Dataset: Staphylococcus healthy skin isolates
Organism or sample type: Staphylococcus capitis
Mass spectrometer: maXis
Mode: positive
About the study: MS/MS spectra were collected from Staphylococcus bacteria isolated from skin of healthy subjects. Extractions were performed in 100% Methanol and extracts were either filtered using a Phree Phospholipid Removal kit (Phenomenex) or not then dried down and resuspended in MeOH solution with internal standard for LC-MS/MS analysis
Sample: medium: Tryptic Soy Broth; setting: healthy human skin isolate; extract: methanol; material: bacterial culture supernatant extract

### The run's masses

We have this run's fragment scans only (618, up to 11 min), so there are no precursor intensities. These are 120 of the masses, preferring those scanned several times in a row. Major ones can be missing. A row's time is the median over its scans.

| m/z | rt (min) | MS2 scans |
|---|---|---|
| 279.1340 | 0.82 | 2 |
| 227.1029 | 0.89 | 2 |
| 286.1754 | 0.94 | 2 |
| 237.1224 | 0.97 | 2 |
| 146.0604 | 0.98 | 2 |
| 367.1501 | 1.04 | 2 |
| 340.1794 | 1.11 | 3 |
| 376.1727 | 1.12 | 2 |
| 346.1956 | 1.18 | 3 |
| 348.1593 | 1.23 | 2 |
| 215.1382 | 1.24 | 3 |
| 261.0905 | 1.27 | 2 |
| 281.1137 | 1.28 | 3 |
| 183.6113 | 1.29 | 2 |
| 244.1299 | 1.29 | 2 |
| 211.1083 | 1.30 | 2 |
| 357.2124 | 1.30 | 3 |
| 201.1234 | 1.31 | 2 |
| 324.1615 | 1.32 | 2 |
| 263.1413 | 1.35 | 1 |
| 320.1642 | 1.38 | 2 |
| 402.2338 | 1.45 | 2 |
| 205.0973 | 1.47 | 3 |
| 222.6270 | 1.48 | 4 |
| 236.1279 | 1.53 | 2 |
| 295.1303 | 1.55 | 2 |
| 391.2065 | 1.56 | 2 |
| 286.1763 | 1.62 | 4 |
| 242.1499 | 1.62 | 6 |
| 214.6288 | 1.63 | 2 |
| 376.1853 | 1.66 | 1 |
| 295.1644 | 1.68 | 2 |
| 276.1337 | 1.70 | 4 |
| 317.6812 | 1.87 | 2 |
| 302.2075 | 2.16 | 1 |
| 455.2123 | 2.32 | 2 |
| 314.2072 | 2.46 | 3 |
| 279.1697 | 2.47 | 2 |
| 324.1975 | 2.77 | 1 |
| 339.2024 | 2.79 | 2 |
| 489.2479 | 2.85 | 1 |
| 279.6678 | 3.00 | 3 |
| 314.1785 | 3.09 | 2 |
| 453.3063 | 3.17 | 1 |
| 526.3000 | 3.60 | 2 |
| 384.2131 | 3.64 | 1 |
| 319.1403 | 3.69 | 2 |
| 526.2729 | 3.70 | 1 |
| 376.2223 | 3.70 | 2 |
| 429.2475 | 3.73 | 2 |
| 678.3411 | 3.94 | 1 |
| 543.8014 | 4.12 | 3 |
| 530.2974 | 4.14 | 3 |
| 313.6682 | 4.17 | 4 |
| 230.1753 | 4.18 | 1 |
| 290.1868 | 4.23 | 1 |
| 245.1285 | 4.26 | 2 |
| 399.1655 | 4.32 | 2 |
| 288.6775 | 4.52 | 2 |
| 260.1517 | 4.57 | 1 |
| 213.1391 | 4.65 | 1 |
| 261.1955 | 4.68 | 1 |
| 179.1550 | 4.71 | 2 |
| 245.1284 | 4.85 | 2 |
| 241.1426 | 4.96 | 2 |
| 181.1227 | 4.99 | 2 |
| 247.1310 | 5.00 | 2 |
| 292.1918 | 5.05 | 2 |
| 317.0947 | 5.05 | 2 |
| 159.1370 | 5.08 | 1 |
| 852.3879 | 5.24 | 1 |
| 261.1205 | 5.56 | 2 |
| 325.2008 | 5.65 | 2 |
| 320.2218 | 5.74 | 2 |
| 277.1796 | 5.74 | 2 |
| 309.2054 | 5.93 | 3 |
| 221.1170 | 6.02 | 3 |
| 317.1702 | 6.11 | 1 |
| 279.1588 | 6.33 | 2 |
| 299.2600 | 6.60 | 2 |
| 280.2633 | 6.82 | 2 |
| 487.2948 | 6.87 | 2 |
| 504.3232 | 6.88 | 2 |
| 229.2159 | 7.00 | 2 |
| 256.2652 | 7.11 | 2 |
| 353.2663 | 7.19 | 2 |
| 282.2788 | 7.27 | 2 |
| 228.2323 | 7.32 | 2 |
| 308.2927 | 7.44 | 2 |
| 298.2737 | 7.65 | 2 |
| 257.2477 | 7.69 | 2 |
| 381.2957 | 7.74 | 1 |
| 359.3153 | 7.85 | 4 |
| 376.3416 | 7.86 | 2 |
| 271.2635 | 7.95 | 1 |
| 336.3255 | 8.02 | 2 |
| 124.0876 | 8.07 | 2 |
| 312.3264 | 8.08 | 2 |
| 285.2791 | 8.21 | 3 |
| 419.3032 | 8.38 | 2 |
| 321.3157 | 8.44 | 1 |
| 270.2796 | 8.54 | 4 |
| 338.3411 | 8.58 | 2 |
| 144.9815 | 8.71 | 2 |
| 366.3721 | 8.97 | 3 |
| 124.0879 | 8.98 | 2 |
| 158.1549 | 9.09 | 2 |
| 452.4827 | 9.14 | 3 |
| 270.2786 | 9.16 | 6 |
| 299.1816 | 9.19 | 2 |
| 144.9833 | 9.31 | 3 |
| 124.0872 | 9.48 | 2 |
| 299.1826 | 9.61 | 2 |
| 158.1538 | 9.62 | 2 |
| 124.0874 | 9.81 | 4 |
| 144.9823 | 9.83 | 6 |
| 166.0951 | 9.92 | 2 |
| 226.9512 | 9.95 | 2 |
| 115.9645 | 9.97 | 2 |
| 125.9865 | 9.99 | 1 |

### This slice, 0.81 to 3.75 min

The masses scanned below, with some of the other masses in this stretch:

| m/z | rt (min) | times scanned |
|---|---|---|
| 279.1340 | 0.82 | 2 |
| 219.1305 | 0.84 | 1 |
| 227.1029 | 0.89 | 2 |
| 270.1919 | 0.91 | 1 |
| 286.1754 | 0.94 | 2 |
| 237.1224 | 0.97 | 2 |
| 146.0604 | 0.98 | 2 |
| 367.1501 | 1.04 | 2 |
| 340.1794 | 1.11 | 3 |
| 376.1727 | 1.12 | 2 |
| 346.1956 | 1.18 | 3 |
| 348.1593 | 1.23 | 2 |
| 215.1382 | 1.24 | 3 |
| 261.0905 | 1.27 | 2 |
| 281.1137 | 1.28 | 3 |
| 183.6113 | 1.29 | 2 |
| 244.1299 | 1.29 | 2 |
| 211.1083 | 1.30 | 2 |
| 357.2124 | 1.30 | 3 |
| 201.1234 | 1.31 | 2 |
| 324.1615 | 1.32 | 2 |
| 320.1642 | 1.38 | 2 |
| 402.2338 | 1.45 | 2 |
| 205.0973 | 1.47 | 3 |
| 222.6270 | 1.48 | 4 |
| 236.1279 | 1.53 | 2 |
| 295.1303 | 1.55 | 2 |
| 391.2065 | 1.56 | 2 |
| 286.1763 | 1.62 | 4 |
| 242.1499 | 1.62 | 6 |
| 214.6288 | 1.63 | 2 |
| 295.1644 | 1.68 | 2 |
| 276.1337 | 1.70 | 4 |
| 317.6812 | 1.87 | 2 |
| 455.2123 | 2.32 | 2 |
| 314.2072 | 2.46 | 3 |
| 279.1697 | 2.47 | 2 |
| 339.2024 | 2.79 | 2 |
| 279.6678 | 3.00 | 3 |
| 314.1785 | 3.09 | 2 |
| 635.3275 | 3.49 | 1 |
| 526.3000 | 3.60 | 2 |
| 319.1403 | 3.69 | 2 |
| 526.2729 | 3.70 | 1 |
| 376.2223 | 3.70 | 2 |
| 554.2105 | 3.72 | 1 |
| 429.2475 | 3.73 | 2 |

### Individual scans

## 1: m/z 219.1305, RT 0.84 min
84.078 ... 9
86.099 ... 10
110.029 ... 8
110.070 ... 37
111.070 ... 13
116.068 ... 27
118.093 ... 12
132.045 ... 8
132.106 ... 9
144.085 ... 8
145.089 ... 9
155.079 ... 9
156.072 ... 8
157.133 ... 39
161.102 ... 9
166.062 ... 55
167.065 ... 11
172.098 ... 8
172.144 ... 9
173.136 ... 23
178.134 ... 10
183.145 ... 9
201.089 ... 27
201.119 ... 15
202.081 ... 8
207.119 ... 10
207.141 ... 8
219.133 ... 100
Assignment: Tentative composition C9H19N2O4+. The call may need more than this one scan.

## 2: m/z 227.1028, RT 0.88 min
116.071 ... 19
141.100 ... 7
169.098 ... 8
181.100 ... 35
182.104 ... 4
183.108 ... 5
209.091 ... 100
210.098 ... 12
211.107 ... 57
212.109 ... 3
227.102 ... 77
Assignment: Tentative composition C10H15N2O4+.
Candidates for C10H14N2O4 [M+H]+, with the chance of each:
Cyclo(Pro-Glu), O=C(O)CCC1NC(=O)C2CCCN2C1=O 0.35
none of these 0.65
Peak assignments:
227.102 C10H15N2O4+ precursor
209.091 C10H13N2O3+
169.098 C8H13N2O2+
141.100 C7H13N2O+
116.071 C5H10NO2+

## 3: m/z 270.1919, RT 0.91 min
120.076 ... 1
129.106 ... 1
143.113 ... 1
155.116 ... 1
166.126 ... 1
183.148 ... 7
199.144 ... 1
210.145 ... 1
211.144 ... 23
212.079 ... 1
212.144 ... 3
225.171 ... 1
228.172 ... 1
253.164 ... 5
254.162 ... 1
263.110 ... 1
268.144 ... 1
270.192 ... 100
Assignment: Tentatively cyclo(L-Leu-Arg), CC(C)CC1NC(=O)C(CCCNC(=N)N)NC1=O or a related isomer (C12H23N5O2, [M+H]+).
Candidates for C12H23N5O2 [M+H]+, with the chance of each:
cyclo(L-Leu-Arg), CC(C)CC1NC(=O)C(CCCNC(=N)N)NC1=O 0.36
CCC(C)C1NC(=O)C(CCCNC(=N)N)NC1=O (in silico) 0.08
none of these 0.56
Peak assignments:
270.192 C12H24N5O2+ precursor
253.164 C12H21N4O2+
228.172 C11H22N3O2+
225.171 C11H21N4O+
211.144 C11H19N2O2+
183.148 C10H19N2O+

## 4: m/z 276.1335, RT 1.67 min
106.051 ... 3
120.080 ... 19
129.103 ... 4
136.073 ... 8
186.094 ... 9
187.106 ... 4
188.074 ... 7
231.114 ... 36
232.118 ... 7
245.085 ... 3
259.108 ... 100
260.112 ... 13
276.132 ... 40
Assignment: Tentatively Cyclo(S-Phe-S-Gln), NC(=O)CCC1NC(=O)C(Cc2ccccc2)NC1=O or a related isomer (C14H17N3O3, [M+H]+).
Peak assignments:
276.132 C14H18N3O3+ precursor
259.108 C14H15N2O3+
231.114 C13H15N2O2+
187.106 C8H15N2O3+
129.103 C6H13N2O+
120.080 C8H10N+

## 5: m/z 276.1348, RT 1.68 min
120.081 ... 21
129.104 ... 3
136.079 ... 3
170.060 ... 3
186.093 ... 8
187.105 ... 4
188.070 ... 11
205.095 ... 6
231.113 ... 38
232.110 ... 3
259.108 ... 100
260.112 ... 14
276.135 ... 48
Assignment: Tentatively Cyclo(S-Phe-S-Gln), NC(=O)CCC1NC(=O)C(Cc2ccccc2)NC1=O or a related isomer (C14H17N3O3, [M+H]+). Likely class: Carboxylic acids and derivatives.
Peak assignments:
276.135 C14H18N3O3+ precursor
259.108 C14H15N2O3+
231.113 C13H15N2O2+
205.095 C11H13N2O2+
188.070 C11H10NO2+
187.105 C8H15N2O3+
186.093 C12H12NO+
120.081 C8H10N+

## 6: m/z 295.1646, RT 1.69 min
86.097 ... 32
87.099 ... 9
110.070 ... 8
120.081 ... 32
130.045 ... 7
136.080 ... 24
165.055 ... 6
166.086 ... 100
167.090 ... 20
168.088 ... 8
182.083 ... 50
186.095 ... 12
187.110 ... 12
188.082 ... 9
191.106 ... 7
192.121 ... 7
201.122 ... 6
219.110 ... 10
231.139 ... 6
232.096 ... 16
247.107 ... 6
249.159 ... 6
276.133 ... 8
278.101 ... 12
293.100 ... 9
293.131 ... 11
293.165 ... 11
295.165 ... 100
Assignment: Tentative composition C15H23N2O4+. This scan alone may not settle the call.
Peak assignments:
295.165 C15H23N2O4+ precursor
249.159 C14H21N2O2+
247.107 C13H15N2O3+
232.096 C13H14NO3+
201.122 C9H17N2O3+
192.121 C8H18NO4+
191.106 C12H15O2+
187.110 C13H15O+
166.086 C9H12NO2+
165.055 C9H9O3+
120.081 C8H10N+
86.097 C5H12N+

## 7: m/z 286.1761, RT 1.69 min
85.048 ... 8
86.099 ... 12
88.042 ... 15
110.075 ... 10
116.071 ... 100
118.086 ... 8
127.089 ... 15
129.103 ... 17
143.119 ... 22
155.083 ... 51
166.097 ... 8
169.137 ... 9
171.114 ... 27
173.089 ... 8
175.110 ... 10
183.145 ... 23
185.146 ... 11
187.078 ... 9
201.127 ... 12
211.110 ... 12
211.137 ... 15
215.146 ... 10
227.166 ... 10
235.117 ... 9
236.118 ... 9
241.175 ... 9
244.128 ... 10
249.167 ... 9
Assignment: Small ions: 118.086 C5H12NO2+, 116.071 C5H10NO2+. Ranked ion formulas (unconfirmed): C13H24N3O4+ 0.18.

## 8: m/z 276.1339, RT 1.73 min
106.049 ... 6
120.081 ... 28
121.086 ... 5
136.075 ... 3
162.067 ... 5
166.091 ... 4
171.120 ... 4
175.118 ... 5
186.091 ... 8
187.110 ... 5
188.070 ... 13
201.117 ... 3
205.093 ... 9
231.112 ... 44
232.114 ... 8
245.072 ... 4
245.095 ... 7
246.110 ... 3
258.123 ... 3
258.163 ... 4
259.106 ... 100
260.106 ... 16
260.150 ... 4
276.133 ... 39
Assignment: Tentatively Cyclo(S-Phe-S-Gln), NC(=O)CCC1NC(=O)C(Cc2ccccc2)NC1=O or a related isomer (C14H17N3O3, [M+H]+).
Peak assignments:
276.133 C14H18N3O3+ precursor
259.106 C14H15N2O3+
245.095 C13H13N2O3+
231.112 C13H15N2O2+
188.070 C11H10NO2+
186.091 C12H12NO+
120.081 C8H10N+
106.049 C3H8NO3+

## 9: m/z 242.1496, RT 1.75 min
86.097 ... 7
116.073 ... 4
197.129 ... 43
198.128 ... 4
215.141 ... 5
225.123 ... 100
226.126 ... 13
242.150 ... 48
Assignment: Likely CC(C)CC1NC(=O)C(CCC(N)=O)NC1=O or a close isomer (C11H19N3O3, [M+H]+).
Peak assignments:
242.150 C11H20N3O3+ precursor
225.123 C11H17N2O3+
215.141 C10H19N2O3+
197.129 C10H17N2O2+
86.097 C5H12N+

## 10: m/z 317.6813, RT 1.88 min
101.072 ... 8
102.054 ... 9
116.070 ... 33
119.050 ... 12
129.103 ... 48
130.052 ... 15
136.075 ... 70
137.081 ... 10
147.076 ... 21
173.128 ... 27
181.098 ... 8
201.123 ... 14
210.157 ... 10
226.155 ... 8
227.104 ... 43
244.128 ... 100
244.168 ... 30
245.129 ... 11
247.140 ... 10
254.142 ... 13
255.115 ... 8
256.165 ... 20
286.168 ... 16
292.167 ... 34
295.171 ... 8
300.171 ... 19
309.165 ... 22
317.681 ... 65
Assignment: Small ions: 116.070 C5H10NO2+, 102.054 C4H8NO2+, 101.072 C4H9N2O+.

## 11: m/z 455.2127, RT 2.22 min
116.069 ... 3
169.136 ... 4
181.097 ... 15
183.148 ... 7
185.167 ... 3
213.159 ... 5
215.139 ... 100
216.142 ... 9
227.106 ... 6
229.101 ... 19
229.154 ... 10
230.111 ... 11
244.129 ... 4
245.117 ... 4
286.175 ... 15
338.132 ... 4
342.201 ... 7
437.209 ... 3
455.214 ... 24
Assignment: Ion C20H31N4O8+, likely [M+H]+ of C20H30N4O8; structure open. This scan alone may not settle the call.
Candidates for C20H30N4O8 [M+H]+, with the chance of each:
CC(C)C(NC(=O)C1CCCN1C(=O)C(CCC(=O)O)NC(=O)C1CCC(=O)N1)C(=O)O (in silico) 0.13
none of these 0.87
Peak assignments:
455.214 C20H31N4O8+ precursor
342.201 C16H28N3O5+
338.132 C15H20N3O6+
286.175 C13H24N3O4+
244.129 C10H18N3O4+
230.111 C9H16N3O4+
229.154 C11H21N2O3+
227.106 C15H15O2+
215.139 C10H19N2O3+
213.159 C11H21N2O2+
183.148 C10H19N2O+
181.097 C9H13N2O2+

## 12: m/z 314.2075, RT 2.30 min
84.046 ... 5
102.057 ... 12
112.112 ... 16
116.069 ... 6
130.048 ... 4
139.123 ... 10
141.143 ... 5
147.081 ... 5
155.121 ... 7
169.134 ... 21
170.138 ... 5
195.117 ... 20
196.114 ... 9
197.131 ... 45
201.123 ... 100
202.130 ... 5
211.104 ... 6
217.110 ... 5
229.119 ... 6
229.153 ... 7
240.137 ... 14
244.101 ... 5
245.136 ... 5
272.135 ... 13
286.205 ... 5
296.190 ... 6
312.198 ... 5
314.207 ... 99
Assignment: Ion C15H28N3O4+, likely [M+H]+ of C15H27N3O4; structure open.
Peak assignments:
314.207 C15H28N3O4+ precursor
229.153 C11H21N2O3+
229.119 C10H17N2O4+
201.123 C9H17N2O3+
169.134 C9H17N2O+
147.081 C10H11O+
139.123 C8H15N2+
130.048 C5H8NO3+
116.069 C5H10NO2+
112.112 C7H14N+
102.057 C4H8NO2+

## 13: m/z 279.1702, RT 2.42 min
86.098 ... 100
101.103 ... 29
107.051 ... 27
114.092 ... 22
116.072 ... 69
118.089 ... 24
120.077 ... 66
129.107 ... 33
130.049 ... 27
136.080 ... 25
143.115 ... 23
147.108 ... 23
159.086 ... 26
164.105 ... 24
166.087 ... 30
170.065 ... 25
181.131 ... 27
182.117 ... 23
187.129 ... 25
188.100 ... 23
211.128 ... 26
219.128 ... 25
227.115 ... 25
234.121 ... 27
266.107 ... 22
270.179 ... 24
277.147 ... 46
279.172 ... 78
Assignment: The ion is C15H23N2O3+. This scan alone may not settle the call. Much of the strong signal is not assigned to this ion.

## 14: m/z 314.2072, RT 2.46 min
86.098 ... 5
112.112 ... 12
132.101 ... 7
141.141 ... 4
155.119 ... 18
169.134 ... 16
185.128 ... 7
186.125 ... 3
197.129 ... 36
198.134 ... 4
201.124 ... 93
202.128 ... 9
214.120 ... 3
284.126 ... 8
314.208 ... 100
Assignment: The ion is C15H28N3O4+. This scan alone may not settle the call.
Peak assignments:
314.208 C15H28N3O4+ precursor
201.124 C9H17N2O3+
197.129 C10H17N2O2+
185.128 C9H17N2O2+
169.134 C9H17N2O+
155.119 C8H15N2O+
132.101 C6H14NO2+
112.112 C7H14N+
86.098 C5H12N+

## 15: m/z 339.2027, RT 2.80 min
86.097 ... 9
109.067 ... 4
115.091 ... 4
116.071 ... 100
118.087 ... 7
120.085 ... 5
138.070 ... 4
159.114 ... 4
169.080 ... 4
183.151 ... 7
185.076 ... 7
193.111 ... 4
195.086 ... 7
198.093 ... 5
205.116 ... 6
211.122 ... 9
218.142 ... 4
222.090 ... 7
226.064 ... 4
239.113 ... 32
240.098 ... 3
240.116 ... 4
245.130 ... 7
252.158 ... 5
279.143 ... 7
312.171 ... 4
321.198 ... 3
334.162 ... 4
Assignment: Tentative composition C16H27N4O4+.
Peak assignments:
279.143 C13H19N4O3+
252.158 C14H22NO3+
245.130 C14H17N2O2+
239.113 C10H15N4O3+
211.122 C14H15N2+
205.116 C8H17N2O4+
198.093 C13H12NO+
195.086 C8H11N4O2+
183.151 C10H19N2O+
118.087 C5H12NO2+
116.071 C5H10NO2+
86.097 C5H12N+

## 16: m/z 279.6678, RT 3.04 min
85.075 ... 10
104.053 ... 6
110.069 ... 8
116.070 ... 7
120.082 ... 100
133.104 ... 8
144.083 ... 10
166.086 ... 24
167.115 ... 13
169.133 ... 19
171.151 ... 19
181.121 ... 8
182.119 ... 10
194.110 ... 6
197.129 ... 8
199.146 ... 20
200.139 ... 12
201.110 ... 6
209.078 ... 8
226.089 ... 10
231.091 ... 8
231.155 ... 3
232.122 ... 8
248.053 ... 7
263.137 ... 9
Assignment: Unassigned.

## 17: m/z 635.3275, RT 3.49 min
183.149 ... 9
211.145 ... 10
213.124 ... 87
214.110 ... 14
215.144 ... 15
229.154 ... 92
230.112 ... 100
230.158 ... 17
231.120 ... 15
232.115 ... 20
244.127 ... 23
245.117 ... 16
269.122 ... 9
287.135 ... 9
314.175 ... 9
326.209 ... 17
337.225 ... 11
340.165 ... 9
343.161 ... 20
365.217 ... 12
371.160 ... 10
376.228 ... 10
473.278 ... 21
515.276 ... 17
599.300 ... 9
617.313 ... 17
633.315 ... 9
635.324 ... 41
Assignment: Mass differences fit H2O to 617.313, C6H10O5 to 473.278. Ranked ion formulas (unconfirmed): C31H47N4O10+ 0.15.

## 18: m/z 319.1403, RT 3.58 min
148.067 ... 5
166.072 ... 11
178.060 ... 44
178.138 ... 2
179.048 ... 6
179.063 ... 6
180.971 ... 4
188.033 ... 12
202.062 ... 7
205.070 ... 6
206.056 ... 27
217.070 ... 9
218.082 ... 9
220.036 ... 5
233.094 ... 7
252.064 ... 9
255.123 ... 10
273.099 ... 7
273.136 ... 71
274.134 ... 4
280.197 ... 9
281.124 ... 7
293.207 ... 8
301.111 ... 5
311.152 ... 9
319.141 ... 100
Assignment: Mass differences fit CH2O2 to 273.136, C2H6O to 273.099, CH2O2 + H2O to 255.123. Ranked ion formulas (unconfirmed): C15H19N4O4+ 0.18.

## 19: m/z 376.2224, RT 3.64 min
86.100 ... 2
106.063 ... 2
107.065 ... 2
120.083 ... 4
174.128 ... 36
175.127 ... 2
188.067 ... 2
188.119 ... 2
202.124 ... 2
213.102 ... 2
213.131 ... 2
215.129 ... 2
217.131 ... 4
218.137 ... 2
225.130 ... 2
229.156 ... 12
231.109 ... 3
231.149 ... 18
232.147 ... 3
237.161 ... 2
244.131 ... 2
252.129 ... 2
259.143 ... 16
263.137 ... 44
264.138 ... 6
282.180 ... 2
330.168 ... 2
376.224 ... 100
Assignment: Tentative composition C20H30N3O4+.
Peak assignments:
376.224 C20H30N3O4+ precursor
263.137 C14H19N2O3+
259.143 C15H19N2O2+
232.147 C13H18N3O+
231.149 C14H19N2O+
218.137 C10H20NO4+
215.129 C11H19O4+
213.102 C13H13N2O+
174.128 C12H16N+

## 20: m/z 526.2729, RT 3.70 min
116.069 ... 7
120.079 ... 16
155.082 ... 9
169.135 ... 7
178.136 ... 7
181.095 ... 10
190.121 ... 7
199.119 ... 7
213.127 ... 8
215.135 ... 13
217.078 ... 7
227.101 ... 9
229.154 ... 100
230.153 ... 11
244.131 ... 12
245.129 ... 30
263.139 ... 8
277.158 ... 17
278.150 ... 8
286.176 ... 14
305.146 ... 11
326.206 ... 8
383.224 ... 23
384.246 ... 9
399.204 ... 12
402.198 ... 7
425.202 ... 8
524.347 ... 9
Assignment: Small ions: 169.135 C9H17N2O+, 116.069 C5H10NO2+.

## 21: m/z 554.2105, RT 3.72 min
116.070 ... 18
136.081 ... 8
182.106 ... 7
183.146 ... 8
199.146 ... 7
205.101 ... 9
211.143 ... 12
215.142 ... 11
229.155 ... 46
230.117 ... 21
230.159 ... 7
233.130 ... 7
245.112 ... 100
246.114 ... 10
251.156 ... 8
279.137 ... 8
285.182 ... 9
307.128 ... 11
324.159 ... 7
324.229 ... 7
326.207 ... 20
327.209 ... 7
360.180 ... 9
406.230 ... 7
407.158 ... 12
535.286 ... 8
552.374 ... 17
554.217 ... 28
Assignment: Small ions: 116.070 C5H10NO2+.

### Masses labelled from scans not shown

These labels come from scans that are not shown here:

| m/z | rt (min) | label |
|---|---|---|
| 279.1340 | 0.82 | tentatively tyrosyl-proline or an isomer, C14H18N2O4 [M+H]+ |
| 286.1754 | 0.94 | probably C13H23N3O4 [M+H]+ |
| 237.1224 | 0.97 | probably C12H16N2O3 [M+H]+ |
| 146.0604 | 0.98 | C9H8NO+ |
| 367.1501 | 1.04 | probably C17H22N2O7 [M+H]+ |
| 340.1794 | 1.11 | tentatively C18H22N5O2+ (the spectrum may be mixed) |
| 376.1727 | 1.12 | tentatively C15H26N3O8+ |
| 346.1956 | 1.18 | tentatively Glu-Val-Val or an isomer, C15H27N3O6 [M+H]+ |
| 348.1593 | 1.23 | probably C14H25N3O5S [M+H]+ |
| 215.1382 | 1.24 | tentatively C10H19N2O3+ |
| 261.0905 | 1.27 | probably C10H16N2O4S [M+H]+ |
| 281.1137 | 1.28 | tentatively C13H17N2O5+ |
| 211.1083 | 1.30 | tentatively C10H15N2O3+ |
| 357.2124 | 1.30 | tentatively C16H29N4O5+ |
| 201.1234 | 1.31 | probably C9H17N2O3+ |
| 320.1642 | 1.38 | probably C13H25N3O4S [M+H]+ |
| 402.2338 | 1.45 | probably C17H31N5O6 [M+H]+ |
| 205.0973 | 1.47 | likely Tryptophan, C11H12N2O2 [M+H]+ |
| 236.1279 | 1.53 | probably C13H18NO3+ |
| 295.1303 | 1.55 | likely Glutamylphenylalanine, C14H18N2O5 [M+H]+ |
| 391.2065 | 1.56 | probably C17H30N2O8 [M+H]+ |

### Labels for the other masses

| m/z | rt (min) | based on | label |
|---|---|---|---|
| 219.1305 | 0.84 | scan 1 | tentatively C9H19N2O4+ |
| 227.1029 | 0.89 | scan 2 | tentatively C10H15N2O4+ |
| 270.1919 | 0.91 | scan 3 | tentatively cyclo(L-Leu-Arg) or an isomer, C12H23N5O2 [M+H]+ |
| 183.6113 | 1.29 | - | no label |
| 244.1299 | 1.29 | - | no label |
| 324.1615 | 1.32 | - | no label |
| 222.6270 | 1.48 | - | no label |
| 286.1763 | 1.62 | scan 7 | no label |
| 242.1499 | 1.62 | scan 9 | likely CC(C)CC1NC(=O)C(CCC(N)=O)NC1=O or an isomer, C11H19N3O3 [M+H]+ |
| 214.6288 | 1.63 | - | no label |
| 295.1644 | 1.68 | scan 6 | tentatively C15H23N2O4+ |
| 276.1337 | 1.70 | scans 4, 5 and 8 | tentatively Cyclo(S-Phe-S-Gln) or an isomer, C14H17N3O3 [M+H]+ |
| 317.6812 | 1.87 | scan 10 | no label |
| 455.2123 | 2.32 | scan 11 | probably C20H30N4O8 [M+H]+ |
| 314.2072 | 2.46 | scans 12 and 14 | probably C15H27N3O4 [M+H]+ |
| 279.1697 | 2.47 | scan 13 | probably C15H23N2O3+ (the spectrum may be mixed) |
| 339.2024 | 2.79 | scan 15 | tentatively C16H27N4O4+ |
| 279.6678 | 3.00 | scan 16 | no label |
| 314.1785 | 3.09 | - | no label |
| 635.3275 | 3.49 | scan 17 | no label |
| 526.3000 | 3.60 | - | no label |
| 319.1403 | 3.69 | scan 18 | no label |
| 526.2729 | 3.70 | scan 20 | no label |
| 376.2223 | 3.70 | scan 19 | tentatively C20H30N3O4+ |
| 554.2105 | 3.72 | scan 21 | no label |
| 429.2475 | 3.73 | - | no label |